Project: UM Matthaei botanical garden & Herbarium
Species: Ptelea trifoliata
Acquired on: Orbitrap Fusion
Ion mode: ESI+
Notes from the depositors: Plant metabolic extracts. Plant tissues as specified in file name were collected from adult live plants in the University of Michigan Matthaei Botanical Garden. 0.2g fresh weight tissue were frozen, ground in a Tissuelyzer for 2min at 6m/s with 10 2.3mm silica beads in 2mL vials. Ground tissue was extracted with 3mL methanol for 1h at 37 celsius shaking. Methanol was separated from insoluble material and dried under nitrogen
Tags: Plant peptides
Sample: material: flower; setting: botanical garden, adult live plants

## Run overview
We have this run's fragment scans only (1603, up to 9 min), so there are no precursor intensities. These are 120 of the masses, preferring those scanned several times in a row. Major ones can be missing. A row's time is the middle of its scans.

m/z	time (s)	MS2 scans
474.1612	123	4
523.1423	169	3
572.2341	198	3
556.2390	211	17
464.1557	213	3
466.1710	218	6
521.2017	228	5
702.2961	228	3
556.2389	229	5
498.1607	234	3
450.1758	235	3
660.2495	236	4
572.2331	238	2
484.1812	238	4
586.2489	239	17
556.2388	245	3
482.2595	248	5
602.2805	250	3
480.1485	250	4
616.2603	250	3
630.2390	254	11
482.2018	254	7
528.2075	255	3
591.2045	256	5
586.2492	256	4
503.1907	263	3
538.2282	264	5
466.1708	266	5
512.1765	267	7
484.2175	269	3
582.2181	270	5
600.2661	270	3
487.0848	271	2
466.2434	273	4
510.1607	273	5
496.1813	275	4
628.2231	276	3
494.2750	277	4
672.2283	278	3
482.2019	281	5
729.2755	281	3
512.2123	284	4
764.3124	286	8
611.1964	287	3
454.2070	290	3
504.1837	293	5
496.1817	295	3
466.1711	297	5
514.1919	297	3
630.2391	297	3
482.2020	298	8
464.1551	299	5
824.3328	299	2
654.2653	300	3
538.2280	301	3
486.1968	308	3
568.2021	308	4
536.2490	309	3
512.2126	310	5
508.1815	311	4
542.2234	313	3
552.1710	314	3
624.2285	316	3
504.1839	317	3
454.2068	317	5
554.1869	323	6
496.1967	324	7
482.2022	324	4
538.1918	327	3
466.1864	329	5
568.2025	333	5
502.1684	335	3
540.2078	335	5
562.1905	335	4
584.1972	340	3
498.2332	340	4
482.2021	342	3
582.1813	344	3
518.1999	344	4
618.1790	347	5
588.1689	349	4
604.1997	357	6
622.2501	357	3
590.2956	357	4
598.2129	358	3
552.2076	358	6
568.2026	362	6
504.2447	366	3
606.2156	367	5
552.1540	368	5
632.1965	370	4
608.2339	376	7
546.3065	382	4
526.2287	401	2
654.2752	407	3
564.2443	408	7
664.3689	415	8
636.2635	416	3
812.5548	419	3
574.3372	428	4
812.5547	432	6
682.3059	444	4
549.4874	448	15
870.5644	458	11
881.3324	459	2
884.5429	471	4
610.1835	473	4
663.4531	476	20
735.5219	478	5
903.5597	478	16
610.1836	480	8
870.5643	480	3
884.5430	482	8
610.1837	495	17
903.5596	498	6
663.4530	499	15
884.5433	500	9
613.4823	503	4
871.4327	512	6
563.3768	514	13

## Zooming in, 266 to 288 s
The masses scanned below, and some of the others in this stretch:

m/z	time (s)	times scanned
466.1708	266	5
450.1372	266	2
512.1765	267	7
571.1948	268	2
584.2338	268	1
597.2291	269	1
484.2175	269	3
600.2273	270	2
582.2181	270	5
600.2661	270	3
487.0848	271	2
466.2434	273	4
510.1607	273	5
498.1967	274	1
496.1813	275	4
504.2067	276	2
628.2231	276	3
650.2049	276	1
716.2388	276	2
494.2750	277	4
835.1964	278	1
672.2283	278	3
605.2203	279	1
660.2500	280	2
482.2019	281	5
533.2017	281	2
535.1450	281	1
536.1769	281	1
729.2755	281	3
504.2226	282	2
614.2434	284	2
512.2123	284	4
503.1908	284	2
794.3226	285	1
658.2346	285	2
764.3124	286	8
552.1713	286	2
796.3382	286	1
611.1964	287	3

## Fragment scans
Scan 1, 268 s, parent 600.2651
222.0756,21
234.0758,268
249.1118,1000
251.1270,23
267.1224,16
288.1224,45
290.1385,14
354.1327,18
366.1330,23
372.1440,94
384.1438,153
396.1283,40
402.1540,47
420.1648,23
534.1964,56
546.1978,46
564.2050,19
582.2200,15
Composition C28H42NO13+; not identified further. Estimated probability 1.00.
Fragment ions: 534.1964: C26H32NO11+ | 396.1283: C18H22NO9+ | 288.1224: C16H18NO4+ | 249.1118: C14H17O4+ | 234.0758: C12H12NO4+

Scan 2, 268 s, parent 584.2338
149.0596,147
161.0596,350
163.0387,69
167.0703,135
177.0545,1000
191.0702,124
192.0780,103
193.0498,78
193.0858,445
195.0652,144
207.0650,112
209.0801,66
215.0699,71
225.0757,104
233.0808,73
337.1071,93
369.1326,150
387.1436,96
Ion C27H38NO13+, likely [M+NH4]+ of C27H34O13; structure open. Estimated probability 0.99. Class: Benzodioxanes.
Structure candidates for C27H34O13 [M+NH4]+, most likely first: COc1cc(C=CCO)cc2c1OC(CO)C(c1cc(OC)c(OC3OC(CO)C(O)C(O)C3O)c(OC)c1)O2 (in silico), p=0.15 | other, p=0.85
Fragment ions: 387.1436: C21H23O7+ | 233.0808: C13H13O4+ | 225.0757: C11H13O5+ | 215.0699: C13H11O3+ | 209.0801: C11H13O4+ | 207.0650: C11H11O4+ | 195.0652: C10H11O4+ | 193.0858: C11H13O3+ | 193.0498: C10H9O4+ | 192.0780: C11H12O3+• | 191.0702: C11H11O3+ | 177.0545: C10H9O3+ | 167.0703: C9H11O3+ | 163.0387: C9H7O3+ | 161.0596: C10H9O2+ | 149.0596: C9H9O2+

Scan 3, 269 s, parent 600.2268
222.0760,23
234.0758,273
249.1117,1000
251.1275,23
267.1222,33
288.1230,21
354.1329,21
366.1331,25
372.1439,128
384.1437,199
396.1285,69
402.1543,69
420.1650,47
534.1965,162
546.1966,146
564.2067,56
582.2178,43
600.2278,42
Ion formula probably C27H38NO14+. Estimated probability 0.64.
Fragment ions: 600.2278: precursor | 582.2178: C27H36NO13+ | 564.2067: C27H34NO12+ | 546.1966: C27H32NO11+ | 534.1965: C26H32NO11+ | 420.1650: C21H26NO8+ | 402.1543: C21H24NO7+ | 396.1285: C18H22NO9+ | 372.1439: C20H22NO6+ | 249.1117: C14H17O4+ | 234.0758: C12H12NO4+

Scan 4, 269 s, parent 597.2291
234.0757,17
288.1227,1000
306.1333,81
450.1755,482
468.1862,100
Neutral losses: C5H7NO3 to 468.1862. Ranked ion formulas (unconfirmed): C27H37N2O13+ 0.41.

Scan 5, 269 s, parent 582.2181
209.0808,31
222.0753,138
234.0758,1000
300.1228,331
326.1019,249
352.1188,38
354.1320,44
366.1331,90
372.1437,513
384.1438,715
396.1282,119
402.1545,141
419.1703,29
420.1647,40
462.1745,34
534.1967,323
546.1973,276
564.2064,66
Ion C27H36NO13+, likely [M+H]+ of C27H35NO13; structure open. Estimated probability 0.93.
Fragment ions: 564.2064: C27H34NO12+ | 546.1973: C27H32NO11+ | 534.1967: C26H32NO11+ | 420.1647: C21H26NO8+ | 402.1545: C21H24NO7+ | 396.1282: C18H22NO9+ | 384.1438: C21H22NO6+ | 372.1437: C20H22NO6+ | 354.1320: C20H20NO5+ | 326.1019: C18H16NO5+ | 300.1228: C17H18NO4+ | 234.0758: C12H12NO4+ | 222.0753: C11H12NO4+

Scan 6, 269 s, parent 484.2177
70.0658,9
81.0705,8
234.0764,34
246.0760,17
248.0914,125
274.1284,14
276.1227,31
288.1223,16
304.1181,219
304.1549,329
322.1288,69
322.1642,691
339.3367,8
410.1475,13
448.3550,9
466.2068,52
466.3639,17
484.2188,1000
Composition C23H34NO10+; not identified further. Estimated probability 0.98.
Fragment ions: 484.2188: precursor | 466.2068: C23H32NO9+ | 322.1642: C17H24NO5+ | 322.1288: C16H20NO6+ | 304.1549: C17H22NO4+ | 304.1181: C16H18NO5+ | 276.1227: C15H18NO4+ | 248.0914: C13H14NO4+ | 234.0764: C12H12NO4+

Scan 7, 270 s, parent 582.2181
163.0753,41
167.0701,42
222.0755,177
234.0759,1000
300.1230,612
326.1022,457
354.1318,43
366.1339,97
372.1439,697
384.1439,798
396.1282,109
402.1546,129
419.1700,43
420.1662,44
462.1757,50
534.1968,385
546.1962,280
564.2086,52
Composition C27H36NO13+; not identified further. Estimated probability 0.99.
Fragment ions: 564.2086: C27H34NO12+ | 546.1962: C27H32NO11+ | 534.1968: C26H32NO11+ | 462.1757: C23H28NO9+ | 420.1662: C21H26NO8+ | 419.1700: C22H27O8+ | 402.1546: C21H24NO7+ | 396.1282: C18H22NO9+ | 384.1439: C21H22NO6+ | 372.1439: C20H22NO6+ | 354.1318: C20H20NO5+ | 326.1022: C18H16NO5+ | 300.1230: C17H18NO4+ | 234.0759: C12H12NO4+ | 222.0755: C11H12NO4+ | 167.0701: C9H11O3+ | 163.0753: C10H11O2+

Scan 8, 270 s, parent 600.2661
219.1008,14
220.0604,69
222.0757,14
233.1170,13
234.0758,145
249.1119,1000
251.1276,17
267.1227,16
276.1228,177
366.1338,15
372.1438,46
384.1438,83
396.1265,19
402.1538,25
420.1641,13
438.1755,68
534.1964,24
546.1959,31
[M+NH4]+ of C28H38O13: Lyoniresinol 9'-glucoside, COc1cc(C2c3c(cc(OC)c(O)c3OC)CC(CO)C2COC2OC(CO)C(O)C(O)C2O)cc(OC)c1O, or an isomer much like it. Estimated probability 0.98. Class: Lignan glycosides.
Structure candidates for C28H38O13 [M+NH4]+, most likely first: Lyoniresinol 9'-glucoside, COc1cc(C2c3c(cc(OC)c(O)c3OC)CC(CO)C2COC2OC(CO)C(O)C(O)C2O)cc(OC)c1O, p=0.23 | Lyoniresinol 9-glucoside, COc1cc(C2c3c(cc(OC)c(O)c3OC)CC(COC3OC(CO)C(O)C(O)C3O)C2CO)cc(OC)c1O, p=0.04 | other, p=0.73
Fragment ions: 438.1755: C21H28NO9+ | 276.1228: C15H18NO4+ | 249.1119: C14H17O4+ | 234.0758: C12H12NO4+ | 220.0604: C11H10NO4+

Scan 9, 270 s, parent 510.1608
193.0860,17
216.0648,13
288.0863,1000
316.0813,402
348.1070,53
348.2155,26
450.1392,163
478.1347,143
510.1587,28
Precursor ion composition C23H28NO12+; no structure assigned.
Fragment ions: 510.1587: precursor | 478.1347: C22H24NO11+ | 450.1392: C21H24NO10+ | 348.1070: C17H18NO7+ | 316.0813: C16H14NO6+ | 288.0863: C15H14NO5+

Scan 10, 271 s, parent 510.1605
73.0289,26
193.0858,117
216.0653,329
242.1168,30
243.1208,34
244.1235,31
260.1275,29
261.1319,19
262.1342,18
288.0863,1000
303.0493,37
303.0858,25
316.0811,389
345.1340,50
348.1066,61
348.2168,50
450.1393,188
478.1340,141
Ion formula probably C23H28NO12+. Another ion of the same compound would help confirm this. Estimated probability 0.67.
Fragment ions: 478.1340: C22H24NO11+ | 450.1393: C21H24NO10+ | 348.1066: C17H18NO7+ | 345.1340: C19H21O6+ | 316.0811: C16H14NO6+ | 288.0863: C15H14NO5+ | 216.0653: C12H10NO3+ | 193.0858: C11H13O3+

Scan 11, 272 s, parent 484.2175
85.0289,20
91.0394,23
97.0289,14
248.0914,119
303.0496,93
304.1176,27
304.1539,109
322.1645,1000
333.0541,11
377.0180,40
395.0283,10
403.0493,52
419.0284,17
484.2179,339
Ion C23H34NO10+, likely [M+H]+ of C23H33NO10; structure open. Estimated probability 0.94.
Fragment ions: 484.2179: precursor | 322.1645: C17H24NO5+ | 304.1539: C17H22NO4+ | 248.0914: C13H14NO4+

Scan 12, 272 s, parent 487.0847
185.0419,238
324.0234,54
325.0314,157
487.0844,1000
Tentatively Hyperoside, O=c1c(OC2OC(CO)C(O)C(O)C2O)c(-c2ccc(O)c(O)c2)oc2cc(O)cc(O)c12 or a related isomer (C21H20O12, [M+Na]+). Estimated probability 0.65. Class: Flavonoids.
Fragment ions: 487.0844: precursor | 325.0314: C15H10NaO7+ | 324.0234: C15H9NaO7+• | 185.0419: C6H10NaO5+

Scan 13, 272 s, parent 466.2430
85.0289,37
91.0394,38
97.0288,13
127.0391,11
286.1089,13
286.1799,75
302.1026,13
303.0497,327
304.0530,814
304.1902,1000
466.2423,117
Composition C24H36NO8+; not identified further. This scan alone may not settle the call. Some main peaks are unassigned, so the spectrum may be mixed.

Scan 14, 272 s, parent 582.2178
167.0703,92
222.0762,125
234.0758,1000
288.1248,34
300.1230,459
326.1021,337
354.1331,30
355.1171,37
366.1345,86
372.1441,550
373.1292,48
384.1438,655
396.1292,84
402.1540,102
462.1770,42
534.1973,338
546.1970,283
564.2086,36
Composition C27H36NO13+; not identified further. Estimated probability 0.99.
Fragment ions: 546.1970: C27H32NO11+ | 534.1973: C26H32NO11+ | 462.1770: C23H28NO9+ | 402.1540: C21H24NO7+ | 396.1292: C18H22NO9+ | 384.1438: C21H22NO6+ | 373.1292: C20H21O7+ | 372.1441: C20H22NO6+ | 326.1021: C18H16NO5+ | 300.1230: C17H18NO4+ | 234.0758: C12H12NO4+ | 222.0762: C11H12NO4+ | 167.0703: C9H11O3+

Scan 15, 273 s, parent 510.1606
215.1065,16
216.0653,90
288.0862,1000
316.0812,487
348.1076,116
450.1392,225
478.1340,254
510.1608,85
Precursor ion composition C23H28NO12+; no structure assigned.
Fragment ions: 510.1608: precursor | 478.1340: C22H24NO11+ | 450.1392: C21H24NO10+ | 348.1076: C17H18NO7+ | 316.0812: C16H14NO6+ | 288.0862: C15H14NO5+ | 216.0653: C12H10NO3+

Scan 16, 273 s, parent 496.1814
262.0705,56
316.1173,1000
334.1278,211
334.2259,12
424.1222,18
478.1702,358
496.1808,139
Ion C23H30NO11+, likely [M+H]+ of C23H29NO11; structure open. Estimated probability 0.99.
Fragment ions: 496.1808: precursor | 478.1702: C23H28NO10+ | 334.1278: C17H20NO6+ | 316.1173: C17H18NO5+ | 262.0705: C13H12NO5+

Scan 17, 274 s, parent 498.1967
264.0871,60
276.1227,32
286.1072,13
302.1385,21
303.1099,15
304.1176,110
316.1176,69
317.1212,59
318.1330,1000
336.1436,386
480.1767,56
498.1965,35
Ion C23H32NO11+, likely [M+H]+ of C23H31NO11; structure open. Estimated probability 0.96.
Fragment ions: 498.1965: precursor | 336.1436: C17H22NO6+ | 318.1330: C17H20NO5+ | 316.1176: C17H18NO5+ | 304.1176: C16H18NO5+ | 264.0871: C13H14NO5+

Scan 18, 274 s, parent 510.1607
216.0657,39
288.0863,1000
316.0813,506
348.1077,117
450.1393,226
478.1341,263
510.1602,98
Level 4: C23H28NO12+.
Fragment ions: 510.1602: precursor | 478.1341: C22H24NO11+ | 450.1393: C21H24NO10+ | 348.1077: C17H18NO7+ | 316.0813: C16H14NO6+ | 288.0863: C15H14NO5+

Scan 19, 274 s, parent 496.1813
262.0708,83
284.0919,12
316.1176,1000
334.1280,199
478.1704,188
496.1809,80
Composition C23H30NO11+; not identified further. Estimated probability 0.99.
Fragment ions: 496.1809: precursor | 478.1704: C23H28NO10+ | 334.1280: C17H20NO6+ | 316.1176: C17H18NO5+ | 262.0708: C13H12NO5+

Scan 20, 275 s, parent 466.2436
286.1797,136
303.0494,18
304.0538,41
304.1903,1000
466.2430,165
Composition C24H36NO8+; not identified further. Estimated probability 0.95.
Fragment ions: 466.2430: precursor | 304.1903: C18H26NO3+ | 286.1797: C18H24NO2+

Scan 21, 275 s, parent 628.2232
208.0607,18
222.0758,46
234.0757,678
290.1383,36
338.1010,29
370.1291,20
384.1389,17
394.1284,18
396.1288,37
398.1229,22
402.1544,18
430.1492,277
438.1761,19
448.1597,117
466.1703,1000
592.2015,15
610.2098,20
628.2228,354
Ion C28H38NO15+, likely [M+H]+ of C28H37NO15; structure open. Estimated probability 0.84.
Fragment ions: 628.2228: precursor | 466.1703: C22H28NO10+ | 448.1597: C22H26NO9+ | 430.1492: C22H24NO8+ | 234.0757: C12H12NO4+ | 222.0758: C11H12NO4+

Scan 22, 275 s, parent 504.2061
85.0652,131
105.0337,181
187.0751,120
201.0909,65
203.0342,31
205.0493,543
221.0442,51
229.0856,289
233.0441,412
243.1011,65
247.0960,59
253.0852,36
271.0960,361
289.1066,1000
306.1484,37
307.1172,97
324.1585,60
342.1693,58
Ion C22H34NO12+, likely [M+NH4]+ of C22H30O12; structure open. Estimated probability 0.94.
Fragment ions: 342.1693: C20H24NO4+ | 324.1585: C20H22NO3+ | 307.1172: C16H19O6+ | 271.0960: C16H15O4+ | 247.0960: C14H15O4+ | 243.1011: C15H15O3+ | 233.0441: C12H9O5+ | 229.0856: C14H13O3+ | 221.0442: C11H9O5+ | 205.0493: C11H9O4+ | 201.0909: C13H13O2+ | 187.0751: C12H11O2+ | 105.0337: C7H5O+ | 85.0652: C5H9O+

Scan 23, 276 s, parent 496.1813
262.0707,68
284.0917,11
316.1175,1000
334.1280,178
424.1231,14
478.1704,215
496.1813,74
Composition C23H30NO11+; not identified further. Estimated probability 0.99.
Fragment ions: 496.1813: precursor | 478.1704: C23H28NO10+ | 334.1280: C17H20NO6+ | 316.1175: C17H18NO5+ | 262.0707: C13H12NO5+

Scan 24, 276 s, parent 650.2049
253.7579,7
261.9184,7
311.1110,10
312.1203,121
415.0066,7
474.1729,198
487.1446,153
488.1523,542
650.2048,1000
Elutes with scan 21, and together they fit one molecule, C28H37NO15, as [M+H]+ there and [M+Na]+ here. Without that clue: Neutral losses: C6H10O5 to 488.1523, C6H8O6 to 474.1729. Ranked ion formulas (unconfirmed): C28H37NNaO15+ 0.44.

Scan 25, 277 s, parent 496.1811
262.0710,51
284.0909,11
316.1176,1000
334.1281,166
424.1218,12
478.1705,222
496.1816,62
Composition C23H30NO11+; not identified further. Estimated probability 0.99.
Fragment ions: 496.1816: precursor | 478.1705: C23H28NO10+ | 334.1281: C17H20NO6+ | 316.1176: C17H18NO5+ | 262.0710: C13H12NO5+

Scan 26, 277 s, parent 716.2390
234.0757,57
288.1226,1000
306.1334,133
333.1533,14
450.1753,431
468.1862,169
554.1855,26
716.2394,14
Level 4: C31H42NO18+.
Fragment ions: 716.2394: precursor | 468.1862: C22H30NO10+ | 450.1753: C22H28NO9+ | 306.1334: C16H20NO5+ | 288.1226: C16H18NO4+ | 234.0757: C12H12NO4+

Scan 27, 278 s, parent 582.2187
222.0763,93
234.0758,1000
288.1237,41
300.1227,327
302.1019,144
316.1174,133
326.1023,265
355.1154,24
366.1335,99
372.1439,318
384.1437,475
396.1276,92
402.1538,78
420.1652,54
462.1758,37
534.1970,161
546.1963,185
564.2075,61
Composition C27H36NO13+; not identified further. Estimated probability 0.99.
Fragment ions: 564.2075: C27H34NO12+ | 546.1963: C27H32NO11+ | 534.1970: C26H32NO11+ | 420.1652: C21H26NO8+ | 402.1538: C21H24NO7+ | 396.1276: C18H22NO9+ | 384.1437: C21H22NO6+ | 372.1439: C20H22NO6+ | 326.1023: C18H16NO5+ | 316.1174: C17H18NO5+ | 302.1019: C16H16NO5+ | 300.1227: C17H18NO4+ | 288.1237: C16H18NO4+ | 234.0758: C12H12NO4+ | 222.0763: C11H12NO4+

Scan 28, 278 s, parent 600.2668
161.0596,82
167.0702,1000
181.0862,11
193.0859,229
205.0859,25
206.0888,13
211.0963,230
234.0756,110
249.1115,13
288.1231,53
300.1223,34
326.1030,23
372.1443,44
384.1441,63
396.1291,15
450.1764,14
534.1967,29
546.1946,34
Ion C28H42NO13+, likely [M+NH4]+ of C28H38O13; structure open. Estimated probability 0.97.
Structure candidates for C28H38O13 [M+NH4]+, most likely first: COc1cc(C=CCO)cc(OC)c1OC(CO)Cc1cc(OC)c(OC2OC(CO)C(O)C(O)C2O)c(OC)c1 (in silico), p=0.07 | COc1cc(CC(COC2OC(CO)C(O)C(O)C2O)Oc2c(OC)cc(C=CCO)cc2OC)cc(OC)c1O (in silico), p=0.04 | other, p=0.89
Fragment ions: 288.1231: C16H18NO4+ | 234.0756: C12H12NO4+ | 211.0963: C11H15O4+ | 193.0859: C11H13O3+ | 167.0702: C9H11O3+ | 161.0596: C10H9O2+

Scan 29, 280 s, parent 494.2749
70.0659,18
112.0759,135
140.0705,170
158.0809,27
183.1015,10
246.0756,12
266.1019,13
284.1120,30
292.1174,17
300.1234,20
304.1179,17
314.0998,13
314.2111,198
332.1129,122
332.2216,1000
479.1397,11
Ion formula probably C26H40NO8+. Estimated probability 0.71.
Fragment ions: 332.2216: C20H30NO3+ | 314.2111: C20H28NO2+ | 140.0705: C7H10NO2+ | 112.0759: C6H10NO+

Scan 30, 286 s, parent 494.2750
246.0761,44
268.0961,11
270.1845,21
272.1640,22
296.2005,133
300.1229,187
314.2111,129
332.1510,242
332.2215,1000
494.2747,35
Ion formula probably C26H40NO8+. Estimated probability 0.71.
Fragment ions: 494.2747: precursor | 332.2215: C20H30NO3+ | 332.1510: C18H22NO5+ | 314.2111: C20H28NO2+ | 296.2005: C20H26NO+ | 246.0761: C13H12NO4+

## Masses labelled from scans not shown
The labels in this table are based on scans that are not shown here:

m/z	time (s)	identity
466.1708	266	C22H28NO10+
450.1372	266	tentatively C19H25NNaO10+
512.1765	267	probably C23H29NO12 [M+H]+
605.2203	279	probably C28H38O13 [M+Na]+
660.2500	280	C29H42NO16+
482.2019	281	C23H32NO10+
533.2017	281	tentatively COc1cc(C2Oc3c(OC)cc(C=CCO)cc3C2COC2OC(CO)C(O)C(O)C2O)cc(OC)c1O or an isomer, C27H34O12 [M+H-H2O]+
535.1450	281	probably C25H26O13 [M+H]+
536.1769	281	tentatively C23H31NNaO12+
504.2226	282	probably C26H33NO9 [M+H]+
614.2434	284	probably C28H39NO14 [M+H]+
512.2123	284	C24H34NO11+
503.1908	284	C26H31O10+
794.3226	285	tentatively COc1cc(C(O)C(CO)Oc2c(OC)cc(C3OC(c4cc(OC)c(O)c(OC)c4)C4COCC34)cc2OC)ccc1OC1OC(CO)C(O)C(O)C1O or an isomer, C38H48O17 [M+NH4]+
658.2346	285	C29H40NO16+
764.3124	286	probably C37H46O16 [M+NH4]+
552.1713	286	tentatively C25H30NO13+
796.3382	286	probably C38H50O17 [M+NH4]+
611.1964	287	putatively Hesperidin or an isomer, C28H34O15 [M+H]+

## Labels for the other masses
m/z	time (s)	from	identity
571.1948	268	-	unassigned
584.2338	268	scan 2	probably C27H34O13 [M+NH4]+
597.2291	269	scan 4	unassigned
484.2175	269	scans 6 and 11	probably C23H33NO10 [M+H]+
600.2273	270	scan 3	tentatively C27H38NO14+
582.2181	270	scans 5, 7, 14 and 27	probably C27H35NO13 [M+H]+
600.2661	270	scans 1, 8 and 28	Lyoniresinol 9'-glucoside or an isomer, C28H38O13 [M+NH4]+
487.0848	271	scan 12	tentatively Hyperoside or an isomer, C21H20O12 [M+Na]+
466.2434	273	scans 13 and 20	probably C24H36NO8+ (the spectrum may be mixed)
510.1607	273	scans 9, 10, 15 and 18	C23H28NO12+
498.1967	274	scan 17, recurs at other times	probably C23H31NO11 [M+H]+ (perhaps background, or a peak's tail)
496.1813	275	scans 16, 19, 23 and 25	probably C23H29NO11 [M+H]+
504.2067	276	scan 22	probably C22H30O12 [M+NH4]+
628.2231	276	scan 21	probably C28H37NO15 [M+H]+
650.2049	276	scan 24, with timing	probably [M+Na]+ of the molecule that gives 628.2231 (C28H37NO15)
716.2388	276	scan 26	C31H42NO18+
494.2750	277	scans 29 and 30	tentatively C26H40NO8+
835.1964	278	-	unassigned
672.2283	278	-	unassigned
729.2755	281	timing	probably [M+H-H2O]+ of the molecule that gives 764.3124 (C37H46O16)

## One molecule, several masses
- At 276 s, 2 masses probably come from one molecule, C28H37NO15: 628.2231 [M+H]+ and 650.2049 [M+Na]+.
- At 286 s, 2 masses probably come from one molecule, C37H46O16: 764.3124 [M+NH4]+ and 729.2755 [M+H-H2O]+.